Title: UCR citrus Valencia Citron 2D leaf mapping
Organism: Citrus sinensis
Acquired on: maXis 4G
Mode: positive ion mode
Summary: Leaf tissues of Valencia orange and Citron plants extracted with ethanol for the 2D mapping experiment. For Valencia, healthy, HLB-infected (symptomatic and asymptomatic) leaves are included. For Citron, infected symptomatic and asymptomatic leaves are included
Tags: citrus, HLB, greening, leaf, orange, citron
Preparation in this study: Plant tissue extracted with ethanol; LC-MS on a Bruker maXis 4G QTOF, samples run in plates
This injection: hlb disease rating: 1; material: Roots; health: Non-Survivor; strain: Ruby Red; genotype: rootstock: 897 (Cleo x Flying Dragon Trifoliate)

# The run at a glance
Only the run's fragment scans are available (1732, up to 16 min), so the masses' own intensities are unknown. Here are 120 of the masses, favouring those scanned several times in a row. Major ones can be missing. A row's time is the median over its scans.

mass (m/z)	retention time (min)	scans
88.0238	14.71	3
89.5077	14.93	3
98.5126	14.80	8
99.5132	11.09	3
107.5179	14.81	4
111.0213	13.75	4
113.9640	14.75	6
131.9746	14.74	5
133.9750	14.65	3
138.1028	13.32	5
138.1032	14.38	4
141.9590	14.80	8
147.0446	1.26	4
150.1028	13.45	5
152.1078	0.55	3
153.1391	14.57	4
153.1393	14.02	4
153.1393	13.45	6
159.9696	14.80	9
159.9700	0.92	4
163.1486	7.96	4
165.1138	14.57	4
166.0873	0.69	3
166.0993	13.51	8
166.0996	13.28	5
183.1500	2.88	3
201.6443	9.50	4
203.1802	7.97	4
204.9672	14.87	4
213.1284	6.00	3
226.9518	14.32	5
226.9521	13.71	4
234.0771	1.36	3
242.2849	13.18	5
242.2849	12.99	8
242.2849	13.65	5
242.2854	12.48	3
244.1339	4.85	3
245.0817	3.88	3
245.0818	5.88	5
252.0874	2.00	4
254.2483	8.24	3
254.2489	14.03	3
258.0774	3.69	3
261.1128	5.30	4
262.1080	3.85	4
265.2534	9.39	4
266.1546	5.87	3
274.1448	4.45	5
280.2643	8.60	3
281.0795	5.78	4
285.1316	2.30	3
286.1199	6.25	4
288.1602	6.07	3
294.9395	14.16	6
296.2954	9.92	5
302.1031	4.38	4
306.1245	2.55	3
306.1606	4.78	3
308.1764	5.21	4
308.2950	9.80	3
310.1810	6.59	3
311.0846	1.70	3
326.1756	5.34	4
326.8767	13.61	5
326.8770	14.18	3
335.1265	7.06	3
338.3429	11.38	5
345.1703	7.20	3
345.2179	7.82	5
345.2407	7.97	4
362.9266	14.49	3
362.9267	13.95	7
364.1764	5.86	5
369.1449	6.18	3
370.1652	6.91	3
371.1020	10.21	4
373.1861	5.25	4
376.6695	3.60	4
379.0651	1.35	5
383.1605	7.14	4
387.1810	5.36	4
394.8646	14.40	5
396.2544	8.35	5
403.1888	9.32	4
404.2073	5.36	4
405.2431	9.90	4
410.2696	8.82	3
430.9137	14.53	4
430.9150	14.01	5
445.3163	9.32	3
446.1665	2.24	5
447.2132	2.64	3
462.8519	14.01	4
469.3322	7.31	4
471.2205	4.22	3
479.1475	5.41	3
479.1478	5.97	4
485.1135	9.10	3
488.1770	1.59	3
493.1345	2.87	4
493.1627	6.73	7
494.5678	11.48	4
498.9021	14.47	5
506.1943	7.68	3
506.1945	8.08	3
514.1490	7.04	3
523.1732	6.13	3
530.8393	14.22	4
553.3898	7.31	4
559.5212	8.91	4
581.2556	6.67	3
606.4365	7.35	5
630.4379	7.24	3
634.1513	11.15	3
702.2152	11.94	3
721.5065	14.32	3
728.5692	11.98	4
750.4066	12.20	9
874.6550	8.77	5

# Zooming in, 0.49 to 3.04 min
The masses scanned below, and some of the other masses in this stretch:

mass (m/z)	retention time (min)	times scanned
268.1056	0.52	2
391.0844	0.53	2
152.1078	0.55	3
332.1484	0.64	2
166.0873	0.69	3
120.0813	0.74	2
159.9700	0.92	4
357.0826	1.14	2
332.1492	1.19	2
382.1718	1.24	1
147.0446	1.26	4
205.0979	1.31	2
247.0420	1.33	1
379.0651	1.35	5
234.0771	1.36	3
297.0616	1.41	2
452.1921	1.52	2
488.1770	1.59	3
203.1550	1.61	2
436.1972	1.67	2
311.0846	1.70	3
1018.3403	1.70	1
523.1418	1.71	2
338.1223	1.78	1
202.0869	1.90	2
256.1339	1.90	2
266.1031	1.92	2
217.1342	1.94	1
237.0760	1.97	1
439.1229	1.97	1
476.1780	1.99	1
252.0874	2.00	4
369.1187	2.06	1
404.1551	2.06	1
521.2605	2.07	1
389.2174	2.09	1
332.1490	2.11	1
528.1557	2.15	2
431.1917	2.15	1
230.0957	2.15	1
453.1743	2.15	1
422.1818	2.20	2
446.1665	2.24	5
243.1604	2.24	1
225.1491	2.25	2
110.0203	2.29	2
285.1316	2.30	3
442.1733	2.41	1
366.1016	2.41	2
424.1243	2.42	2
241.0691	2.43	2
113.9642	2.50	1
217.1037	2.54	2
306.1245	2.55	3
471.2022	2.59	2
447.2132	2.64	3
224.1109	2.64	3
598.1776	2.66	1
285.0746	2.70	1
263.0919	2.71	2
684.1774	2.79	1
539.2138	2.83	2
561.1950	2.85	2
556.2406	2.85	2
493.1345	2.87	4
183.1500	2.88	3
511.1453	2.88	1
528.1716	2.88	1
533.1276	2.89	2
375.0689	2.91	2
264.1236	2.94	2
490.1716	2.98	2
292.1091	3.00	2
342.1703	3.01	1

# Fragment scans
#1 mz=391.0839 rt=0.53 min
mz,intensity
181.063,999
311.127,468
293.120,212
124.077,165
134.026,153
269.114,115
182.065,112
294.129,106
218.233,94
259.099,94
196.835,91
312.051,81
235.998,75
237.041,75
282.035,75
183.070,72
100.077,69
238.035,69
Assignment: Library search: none. No confident formula. Mass differences fit SO3 to 311.127. Low-mass fragments fit 124.077 C7H10NO+.

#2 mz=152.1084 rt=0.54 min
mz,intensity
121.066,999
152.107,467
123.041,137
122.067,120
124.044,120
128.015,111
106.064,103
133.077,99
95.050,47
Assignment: Tentatively N-Methyltyramine, CNCCc1ccc(O)cc1 (C9H13NO, [M+H]+). This scan alone may not settle the call. (p = 0.67).
Ranked candidates for C9H13NO [M+H]+: N-Methyltyramine, CNCCc1ccc(O)cc1 (0.67); none of these (0.33)
Peak formulas, by exact mass: m/z 95.050 C6H7O+; m/z 106.064 C7H8N+; m/z 121.066 C8H9O+; m/z 152.107 C9H14NO+ precursor

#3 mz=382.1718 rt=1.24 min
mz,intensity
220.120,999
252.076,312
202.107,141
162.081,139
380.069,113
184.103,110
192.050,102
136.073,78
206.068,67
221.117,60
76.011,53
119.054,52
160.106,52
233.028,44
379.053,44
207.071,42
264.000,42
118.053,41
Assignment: Tentatively Zeatin-o-glucoside, CC(=CCNc1ncnc2nc[nH]c12)COC1OC(CO)C(O)C(O)C1O or a related isomer (C16H23N5O6, [M+H]+). (p = 0.57).
Peak formulas, by exact mass: m/z 207.071 C5H11N4O5+; m/z 220.120 C10H14N5O+; m/z 221.117 C13H17O3+; m/z 252.076 C14H10N3O2+

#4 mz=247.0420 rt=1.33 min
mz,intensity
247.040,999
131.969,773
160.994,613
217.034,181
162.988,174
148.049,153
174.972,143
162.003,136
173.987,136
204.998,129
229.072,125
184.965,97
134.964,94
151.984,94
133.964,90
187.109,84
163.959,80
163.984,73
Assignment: Best ion formula, uncertain: C8H12ClN4OS+.

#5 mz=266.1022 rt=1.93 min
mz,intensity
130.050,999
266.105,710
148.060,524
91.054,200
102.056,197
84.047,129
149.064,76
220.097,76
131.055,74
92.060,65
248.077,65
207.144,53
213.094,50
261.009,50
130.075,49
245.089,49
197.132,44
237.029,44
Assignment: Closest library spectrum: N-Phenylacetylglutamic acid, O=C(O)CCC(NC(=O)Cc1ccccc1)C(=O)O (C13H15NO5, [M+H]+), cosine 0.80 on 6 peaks; too weak to name it. Formula candidates: C13H16NO5+ 0.78. The first would be C13H15NO5 as [M+H]+. Assuming C13H16NO5+: peaks explained: 220.097 C12H14NO3+, 148.060 C5H10NO4+, 130.050 C5H8NO3+, 91.054 C7H7+.

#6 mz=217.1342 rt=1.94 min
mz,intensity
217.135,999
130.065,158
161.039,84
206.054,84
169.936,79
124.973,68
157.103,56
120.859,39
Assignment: Best ion formula, uncertain: C13H17N2O+. This scan alone may not settle the call.

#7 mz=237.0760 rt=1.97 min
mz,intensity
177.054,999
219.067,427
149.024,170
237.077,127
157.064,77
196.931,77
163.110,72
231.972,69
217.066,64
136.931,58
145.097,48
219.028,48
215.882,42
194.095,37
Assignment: Ion C12H13O5+, likely [M+H]+ of C12H12O5; structure open. (p = 0.87).
Ranked candidates for C12H12O5 [M+H]+: ethyl 4-(2-methoxy-2-oxoacetyl)benzoate, CCOC(=O)c1ccc(C(=O)C(=O)OC)cc1 (0.06); O=C1OCC2OC(c3ccccc3)OC2C1O (0.04); none of these (0.90)
Peak formulas, by exact mass: m/z 149.024 C8H5O3+; m/z 157.064 C11H9O+; m/z 177.054 C10H9O3+; m/z 219.067 C12H11O4+; m/z 237.077 C12H13O5+ precursor

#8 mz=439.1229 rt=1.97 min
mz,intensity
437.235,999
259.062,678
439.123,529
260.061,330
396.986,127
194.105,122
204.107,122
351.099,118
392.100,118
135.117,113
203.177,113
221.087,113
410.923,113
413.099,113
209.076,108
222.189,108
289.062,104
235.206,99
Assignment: The ion is C20H23O11+. This scan alone may not settle the call. Some main peaks are unassigned, so the spectrum may be mixed.

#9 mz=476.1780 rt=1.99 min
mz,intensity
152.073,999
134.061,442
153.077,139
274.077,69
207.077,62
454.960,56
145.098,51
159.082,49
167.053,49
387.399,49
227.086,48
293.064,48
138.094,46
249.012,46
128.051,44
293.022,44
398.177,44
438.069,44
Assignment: The ion is C20H30NO12+. This scan alone may not settle the call. Some main peaks are unassigned, so the spectrum may be mixed.

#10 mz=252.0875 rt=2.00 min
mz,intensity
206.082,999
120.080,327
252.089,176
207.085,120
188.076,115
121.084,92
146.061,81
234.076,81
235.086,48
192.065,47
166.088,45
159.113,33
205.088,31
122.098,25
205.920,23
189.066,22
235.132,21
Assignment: Tentatively n-carboxyacetyl-d-phenylalanine, O=C(O)CC(=O)NC(Cc1ccccc1)C(=O)O (C12H13NO5, [M+H]+). (p = 0.51). Likely class: Carboxylic acids and derivatives. This scan alone may not settle the call.
Ranked candidates for C12H13NO5 [M+H]+: n-carboxyacetyl-d-phenylalanine, O=C(O)CC(=O)NC(Cc1ccccc1)C(=O)O (0.51); none of these (0.49)
Peak formulas, by exact mass: m/z 120.080 C8H10N+; m/z 146.061 C9H8NO+; m/z 192.065 C10H10NO3+; m/z 206.082 C11H12NO3+; m/z 234.076 C12H12NO4+; m/z 252.089 C12H14NO5+ precursor

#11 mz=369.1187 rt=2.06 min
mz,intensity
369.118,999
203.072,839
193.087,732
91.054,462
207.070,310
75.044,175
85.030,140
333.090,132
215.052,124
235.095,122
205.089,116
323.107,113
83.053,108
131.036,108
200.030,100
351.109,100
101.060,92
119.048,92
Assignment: Best ion formula, uncertain: C17H21O9+. (p = 0.75).
Peak formulas, by exact mass: m/z 75.044 C3H7O2+; m/z 85.030 C4H5O2+; m/z 91.054 C7H7+; m/z 101.060 C5H9O2+; m/z 119.048 C8H7O+; m/z 193.087 C11H13O3+; m/z 203.072 C12H11O3+; m/z 235.095 C13H15O4+; m/z 351.109 C17H19O8+; m/z 369.118 C17H21O9+ precursor

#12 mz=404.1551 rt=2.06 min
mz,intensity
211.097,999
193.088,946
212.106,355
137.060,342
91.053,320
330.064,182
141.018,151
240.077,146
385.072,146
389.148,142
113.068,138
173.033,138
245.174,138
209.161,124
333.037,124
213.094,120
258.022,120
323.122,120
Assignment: Best ion formula, uncertain: C17H26NO10+. (p = 0.65).
Peak formulas, by exact mass: m/z 91.053 C7H7+; m/z 137.060 C8H9O2+; m/z 141.018 C6H5O4+; m/z 211.097 C11H15O4+; m/z 212.106 C14H14NO+

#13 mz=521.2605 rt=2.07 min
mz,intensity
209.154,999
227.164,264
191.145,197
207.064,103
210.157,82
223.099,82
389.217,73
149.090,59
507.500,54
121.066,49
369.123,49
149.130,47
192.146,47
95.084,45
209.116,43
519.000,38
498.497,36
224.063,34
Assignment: The ion is C24H41O12+. This scan alone may not settle the call. (p = 0.95).
Ranked candidates for C24H40O12 [M+H]+: CC1=CC(=O)CC(C)(C)C1(O)CCC(C)OC1OC(COC2OC(CO)C(O)C2O)C(O)C(O)C1O (0.13); CC(C=CC1(O)C(C)CC(=O)CC1(C)C)OC1OC(COC2OCC(O)C(O)C2O)C(O)C(O)C1O (0.07); none of these (0.80)
Peak formulas, by exact mass: m/z 95.084 C7H11+; m/z 207.064 C11H11O4+; m/z 209.116 C12H17O3+; m/z 209.154 C13H21O2+; m/z 227.164 C13H23O3+; m/z 389.217 C19H33O8+

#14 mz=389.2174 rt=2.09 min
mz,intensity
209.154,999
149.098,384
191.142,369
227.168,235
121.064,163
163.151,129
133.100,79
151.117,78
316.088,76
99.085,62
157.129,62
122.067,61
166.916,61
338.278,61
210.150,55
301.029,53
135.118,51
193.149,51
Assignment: Ion C19H33O8+, likely [M+H]+ of C19H32O8; structure open. This scan alone may not settle the call. (p = 0.78).
Ranked candidates for C19H32O8 [M+H]+: icariside B5, CC1=CC(=O)CC(C)(C)C1(O)CCC(C)OC1OC(CO)C(O)C(O)C1O (0.15); Ascleposide E, CC(=O)CCC1C2(C)COC1(C)CC(OC1OC(CO)C(O)C(O)C1O)C2 (0.06); 5a,6a-Epoxy-7E-megastigmene-3a,9e-diol 3-glucoside, CC(O)C=CC12OC1(C)CC(OC1OC(CO)C(O)C(O)C1O)CC2(C)C (0.04); none of these (0.75)
Peak formulas, by exact mass: m/z 121.064 C8H9O+; m/z 133.100 C10H13+; m/z 135.118 C10H15+; m/z 191.142 C13H19O+; m/z 209.154 C13H21O2+

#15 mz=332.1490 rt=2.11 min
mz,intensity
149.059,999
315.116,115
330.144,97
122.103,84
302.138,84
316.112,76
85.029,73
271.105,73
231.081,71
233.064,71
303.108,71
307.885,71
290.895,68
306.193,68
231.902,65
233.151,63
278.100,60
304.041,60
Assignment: Best ion formula, uncertain: C18H22NO5+. (p = 0.81).
Peak formulas, by exact mass: m/z 85.029 C4H5O2+; m/z 149.059 C9H9O2+; m/z 231.081 C17H11O+; m/z 233.151 C15H21O2+; m/z 278.100 C14H16NO5+; m/z 302.138 C17H20NO4+

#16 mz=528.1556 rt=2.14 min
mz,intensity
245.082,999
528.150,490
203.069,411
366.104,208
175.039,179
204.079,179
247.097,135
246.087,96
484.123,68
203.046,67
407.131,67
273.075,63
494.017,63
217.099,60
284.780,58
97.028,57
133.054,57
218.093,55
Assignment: Ion C23H30NO11S+, likely [M+H]+ of C23H29NO11S; structure open. This scan alone may not settle the call. (p = 0.74).
Ranked candidates for C23H29NO11S [M+H]+: CC1(C)Oc2ccc3ccc(=O)oc3c2C(SCC(N)C(=O)O)C1OC1OC(CO)C(O)C(O)C1O (in silico) (0.14); none of these (0.86)
Peak formulas, by exact mass: m/z 97.028 C5H5O2+; m/z 175.039 C10H7O3+; m/z 203.069 C12H11O3+; m/z 217.099 C17H13+; m/z 247.097 C14H15O4+; m/z 407.131 C20H23O9+; m/z 484.123 C21H26NO10S+; m/z 528.150 C23H30NO11S+ precursor

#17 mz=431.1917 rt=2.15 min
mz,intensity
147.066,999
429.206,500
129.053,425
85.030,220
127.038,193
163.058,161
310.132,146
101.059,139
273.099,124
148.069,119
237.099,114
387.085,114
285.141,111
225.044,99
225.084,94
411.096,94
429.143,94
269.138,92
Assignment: Best ion formula, uncertain: C20H31O10+. (p = 0.58).
Peak formulas, by exact mass: m/z 101.059 C5H9O2+; m/z 127.038 C6H7O3+; m/z 129.053 C6H9O3+; m/z 147.066 C6H11O4+; m/z 237.099 C9H17O7+; m/z 269.138 C14H21O5+; m/z 273.099 C12H17O7+

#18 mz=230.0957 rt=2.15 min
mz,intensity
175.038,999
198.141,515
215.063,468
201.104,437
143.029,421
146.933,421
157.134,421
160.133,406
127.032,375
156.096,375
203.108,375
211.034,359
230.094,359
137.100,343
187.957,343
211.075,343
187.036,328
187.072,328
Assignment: The ion is C9H16N3O2S+. This scan alone may not settle the call.

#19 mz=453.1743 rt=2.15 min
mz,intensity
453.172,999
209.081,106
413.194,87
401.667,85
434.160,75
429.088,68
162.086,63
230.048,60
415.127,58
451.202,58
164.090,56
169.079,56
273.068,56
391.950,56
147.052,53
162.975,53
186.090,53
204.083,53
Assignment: Best ion formula, uncertain: C20H30NaO10+. This ion alone may not settle the call.

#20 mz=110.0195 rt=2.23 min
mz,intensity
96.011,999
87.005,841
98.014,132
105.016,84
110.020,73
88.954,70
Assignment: Likely inorganic or metal-containing ion. This scan alone may not settle the call. (p = 0.90)

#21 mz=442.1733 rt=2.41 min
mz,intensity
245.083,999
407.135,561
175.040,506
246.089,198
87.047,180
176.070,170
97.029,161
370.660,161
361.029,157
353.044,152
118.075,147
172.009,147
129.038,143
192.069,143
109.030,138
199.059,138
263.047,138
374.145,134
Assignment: Best ion formula, uncertain: C20H28NO10+. (p = 0.58).
Peak formulas, by exact mass: m/z 97.029 C5H5O2+; m/z 172.009 C2H6NO8+; m/z 175.040 C10H7O3+; m/z 176.070 C10H10NO2+; m/z 199.059 C9H11O5+; m/z 374.145 C16H24NO9+; m/z 407.135 C20H23O9+

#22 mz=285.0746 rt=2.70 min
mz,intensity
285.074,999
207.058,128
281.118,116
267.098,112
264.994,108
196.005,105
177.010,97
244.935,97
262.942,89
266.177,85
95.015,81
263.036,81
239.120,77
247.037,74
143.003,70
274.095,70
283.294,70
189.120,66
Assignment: Best ion formula, uncertain: C16H13O5+. This scan alone may not settle the call.

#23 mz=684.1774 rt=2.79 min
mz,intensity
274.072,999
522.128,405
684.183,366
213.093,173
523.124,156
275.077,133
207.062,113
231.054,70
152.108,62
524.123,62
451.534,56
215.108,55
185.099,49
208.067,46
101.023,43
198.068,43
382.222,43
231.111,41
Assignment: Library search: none. No confident formula. Mass differences fit C6H10O5 to 522.128. Low-mass fragments fit 152.108 C9H14NO+.

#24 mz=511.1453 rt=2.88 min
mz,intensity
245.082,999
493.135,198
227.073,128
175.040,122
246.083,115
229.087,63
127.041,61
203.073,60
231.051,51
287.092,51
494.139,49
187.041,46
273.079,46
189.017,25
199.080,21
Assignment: The ion is C23H27O13+. (p = 0.98). Likely class: Coumarins and derivatives.
Peak formulas, by exact mass: m/z 175.040 C10H7O3+; m/z 229.087 C14H13O3+; m/z 231.051 C9H11O7+; m/z 245.082 C14H13O4+; m/z 287.092 C16H15O5+; m/z 493.135 C23H25O12+

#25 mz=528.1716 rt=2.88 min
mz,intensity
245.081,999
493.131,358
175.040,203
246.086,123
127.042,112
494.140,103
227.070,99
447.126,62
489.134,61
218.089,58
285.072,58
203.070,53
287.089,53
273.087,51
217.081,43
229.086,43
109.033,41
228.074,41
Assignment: Ion C23H30NO13+, likely [M+NH4]+ of C23H26O13; structure open. (p = 0.96). Likely class: Coumarins and derivatives.
Ranked candidates for C23H26O13 [M+NH4]+: CC1(C)Oc2ccc3ccc(=O)oc3c2C(O)C1OC1OC(COC(=O)CC(=O)O)C(O)C(O)C1O (in silico) (0.16); none of these (0.84)
Peak formulas, by exact mass: m/z 175.040 C10H7O3+; m/z 203.070 C12H11O3+; m/z 227.070 C14H11O3+; m/z 229.086 C14H13O3+; m/z 245.081 C14H13O4+; m/z 287.089 C16H15O5+; m/z 447.126 C22H23O10+; m/z 493.131 C23H25O12+

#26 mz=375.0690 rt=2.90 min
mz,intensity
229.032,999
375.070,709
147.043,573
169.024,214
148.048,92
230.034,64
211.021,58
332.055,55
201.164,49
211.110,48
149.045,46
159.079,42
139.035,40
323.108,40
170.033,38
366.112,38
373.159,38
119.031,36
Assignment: Ion C16H16NaO9+, likely [M+Na]+ of C16H16O9; structure open. (p = 0.95).
Ranked candidates for C16H16O9 [M+Na]+: COC(=O)C(CC(=O)O)C(OC(=O)C=Cc1ccc(O)cc1)C(=O)O (in silico) (0.10); COC(=O)CC(C(=O)O)C(OC(=O)C=Cc1ccc(O)cc1)C(=O)O (0.09); none of these (0.81)
Peak formulas, by exact mass: m/z 139.035 C5H8NaO3+; m/z 211.021 C7H8NaO6+; m/z 375.070 C16H16NaO9+ precursor

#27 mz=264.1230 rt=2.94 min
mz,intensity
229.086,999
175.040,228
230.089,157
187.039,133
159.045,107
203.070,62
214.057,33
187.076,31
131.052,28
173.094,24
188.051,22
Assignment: Ion C14H18NO4+, likely [M+NH4]+ of C14H14O4; structure open. (p = 0.99).
Ranked candidates for C14H14O4 [M+NH4]+: CC1(C)Oc2ccc3ccc(=O)oc3c2CC1O (0.10); none of these (0.90)
Peak formulas, by exact mass: m/z 159.045 C10H7O2+; m/z 175.040 C10H7O3+; m/z 187.039 C11H7O3+; m/z 203.070 C12H11O3+; m/z 229.086 C14H13O3+

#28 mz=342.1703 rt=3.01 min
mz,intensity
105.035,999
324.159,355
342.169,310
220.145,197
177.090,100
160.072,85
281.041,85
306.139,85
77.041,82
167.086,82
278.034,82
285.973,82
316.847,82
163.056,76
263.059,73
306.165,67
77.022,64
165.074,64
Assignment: The ion is C20H24NO4+.

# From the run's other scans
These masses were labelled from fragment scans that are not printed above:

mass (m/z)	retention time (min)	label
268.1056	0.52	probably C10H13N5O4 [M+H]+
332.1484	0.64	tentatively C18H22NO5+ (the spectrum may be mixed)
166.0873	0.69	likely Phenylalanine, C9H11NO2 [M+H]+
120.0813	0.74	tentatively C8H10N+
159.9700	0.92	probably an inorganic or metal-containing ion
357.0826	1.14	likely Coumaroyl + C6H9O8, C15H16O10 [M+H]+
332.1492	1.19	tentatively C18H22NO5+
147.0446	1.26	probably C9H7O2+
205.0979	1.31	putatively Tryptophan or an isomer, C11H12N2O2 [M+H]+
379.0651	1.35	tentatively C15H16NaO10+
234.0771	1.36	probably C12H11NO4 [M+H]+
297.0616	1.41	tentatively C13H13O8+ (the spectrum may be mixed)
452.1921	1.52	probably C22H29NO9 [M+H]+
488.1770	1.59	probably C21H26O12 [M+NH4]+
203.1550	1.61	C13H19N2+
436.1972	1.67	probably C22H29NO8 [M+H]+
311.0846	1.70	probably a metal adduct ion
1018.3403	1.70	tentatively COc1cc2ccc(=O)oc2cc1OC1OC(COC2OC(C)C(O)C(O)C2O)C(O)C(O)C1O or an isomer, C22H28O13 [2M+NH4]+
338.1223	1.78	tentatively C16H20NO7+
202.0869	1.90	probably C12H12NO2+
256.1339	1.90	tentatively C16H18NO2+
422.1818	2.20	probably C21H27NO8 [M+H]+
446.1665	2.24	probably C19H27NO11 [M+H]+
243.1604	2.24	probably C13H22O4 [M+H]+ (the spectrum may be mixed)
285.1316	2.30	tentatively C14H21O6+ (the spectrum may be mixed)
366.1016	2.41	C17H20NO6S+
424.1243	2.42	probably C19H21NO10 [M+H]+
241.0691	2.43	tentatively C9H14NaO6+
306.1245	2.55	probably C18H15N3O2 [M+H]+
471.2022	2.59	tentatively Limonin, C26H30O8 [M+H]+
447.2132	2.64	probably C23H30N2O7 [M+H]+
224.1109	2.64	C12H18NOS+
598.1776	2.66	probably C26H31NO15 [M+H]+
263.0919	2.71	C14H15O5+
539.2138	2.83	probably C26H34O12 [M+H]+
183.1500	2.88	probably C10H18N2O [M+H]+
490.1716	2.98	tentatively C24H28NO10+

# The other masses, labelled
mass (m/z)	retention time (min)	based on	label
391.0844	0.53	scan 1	not assigned
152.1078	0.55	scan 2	tentatively N-Methyltyramine, C9H13NO [M+H]+
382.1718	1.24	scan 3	tentatively Zeatin-o-glucoside or an isomer, C16H23N5O6 [M+H]+
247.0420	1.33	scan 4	tentatively C8H12ClN4OS+
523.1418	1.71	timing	probably [M+Na]+ of the molecule that gives 1018.3403 (C22H28O13)
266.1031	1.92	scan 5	not assigned
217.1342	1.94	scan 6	tentatively C13H17N2O+
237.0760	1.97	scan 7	probably C12H12O5 [M+H]+
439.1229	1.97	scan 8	probably C20H23O11+ (the spectrum may be mixed)
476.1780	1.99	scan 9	probably C20H30NO12+ (the spectrum may be mixed)
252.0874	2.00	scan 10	tentatively n-carboxyacetyl-d-phenylalanine, C12H13NO5 [M+H]+
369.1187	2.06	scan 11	tentatively C17H21O9+
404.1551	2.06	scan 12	tentatively C17H26NO10+
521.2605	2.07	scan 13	probably C24H41O12+
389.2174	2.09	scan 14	probably C19H32O8 [M+H]+
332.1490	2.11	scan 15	tentatively C18H22NO5+
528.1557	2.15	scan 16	probably C23H29NO11S [M+H]+
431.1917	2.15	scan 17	tentatively C20H31O10+
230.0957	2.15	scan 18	probably C9H16N3O2S+
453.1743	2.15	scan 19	tentatively C20H30NaO10+
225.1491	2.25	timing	probably [M+H-H2O]+ of the molecule that gives 243.1604 (C13H22O4)
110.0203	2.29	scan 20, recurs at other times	probably an inorganic or metal-containing ion (perhaps background, or a peak's tail)
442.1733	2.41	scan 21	tentatively C20H28NO10+
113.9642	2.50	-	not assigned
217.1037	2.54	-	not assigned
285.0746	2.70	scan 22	tentatively C16H13O5+
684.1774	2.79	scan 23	not assigned
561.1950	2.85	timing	probably [M+Na]+ of the molecule that gives 539.2138 (C26H34O12)
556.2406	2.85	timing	probably [M+NH4]+ of the molecule that gives 539.2138 (C26H34O12)
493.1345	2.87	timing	probably [M+H-H2O]+ of the molecule that gives 528.1716 (C23H26O13)
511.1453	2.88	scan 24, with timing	probably [M+H]+ of the molecule that gives 528.1716 (C23H26O13)
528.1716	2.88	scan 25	probably C23H26O13 [M+NH4]+
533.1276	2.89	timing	probably [M+Na]+ of the molecule that gives 528.1716 (C23H26O13)
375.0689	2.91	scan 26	probably C16H16O9 [M+Na]+
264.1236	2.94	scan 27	probably C14H14O4 [M+NH4]+
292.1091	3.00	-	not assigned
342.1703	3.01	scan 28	probably C20H24NO4+

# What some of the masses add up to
- At 1.70 min, 2 masses probably come from one molecule, tentatively COc1cc2ccc(=O)oc2cc1OC1OC(COC2OC(C)C(O)C(O)C2O)C(O)C(O)C1O or an isomer (C22H28O13): 1018.3403 [2M+NH4]+ and 523.1418 [M+Na]+.
- At 2.24 min, 2 masses probably come from one molecule, C13H22O4: 243.1604 [M+H]+ and 225.1491 [M+H-H2O]+.
- At 2.83 min, 3 masses probably come from one molecule, C26H34O12: 539.2138 [M+H]+, 561.1950 [M+Na]+ and 556.2406 [M+NH4]+.
- At 2.88 min, 4 masses probably come from one molecule, C23H26O13: 528.1716 [M+NH4]+, 511.1453 [M+H]+, 533.1276 [M+Na]+ and 493.1345 [M+H-H2O]+.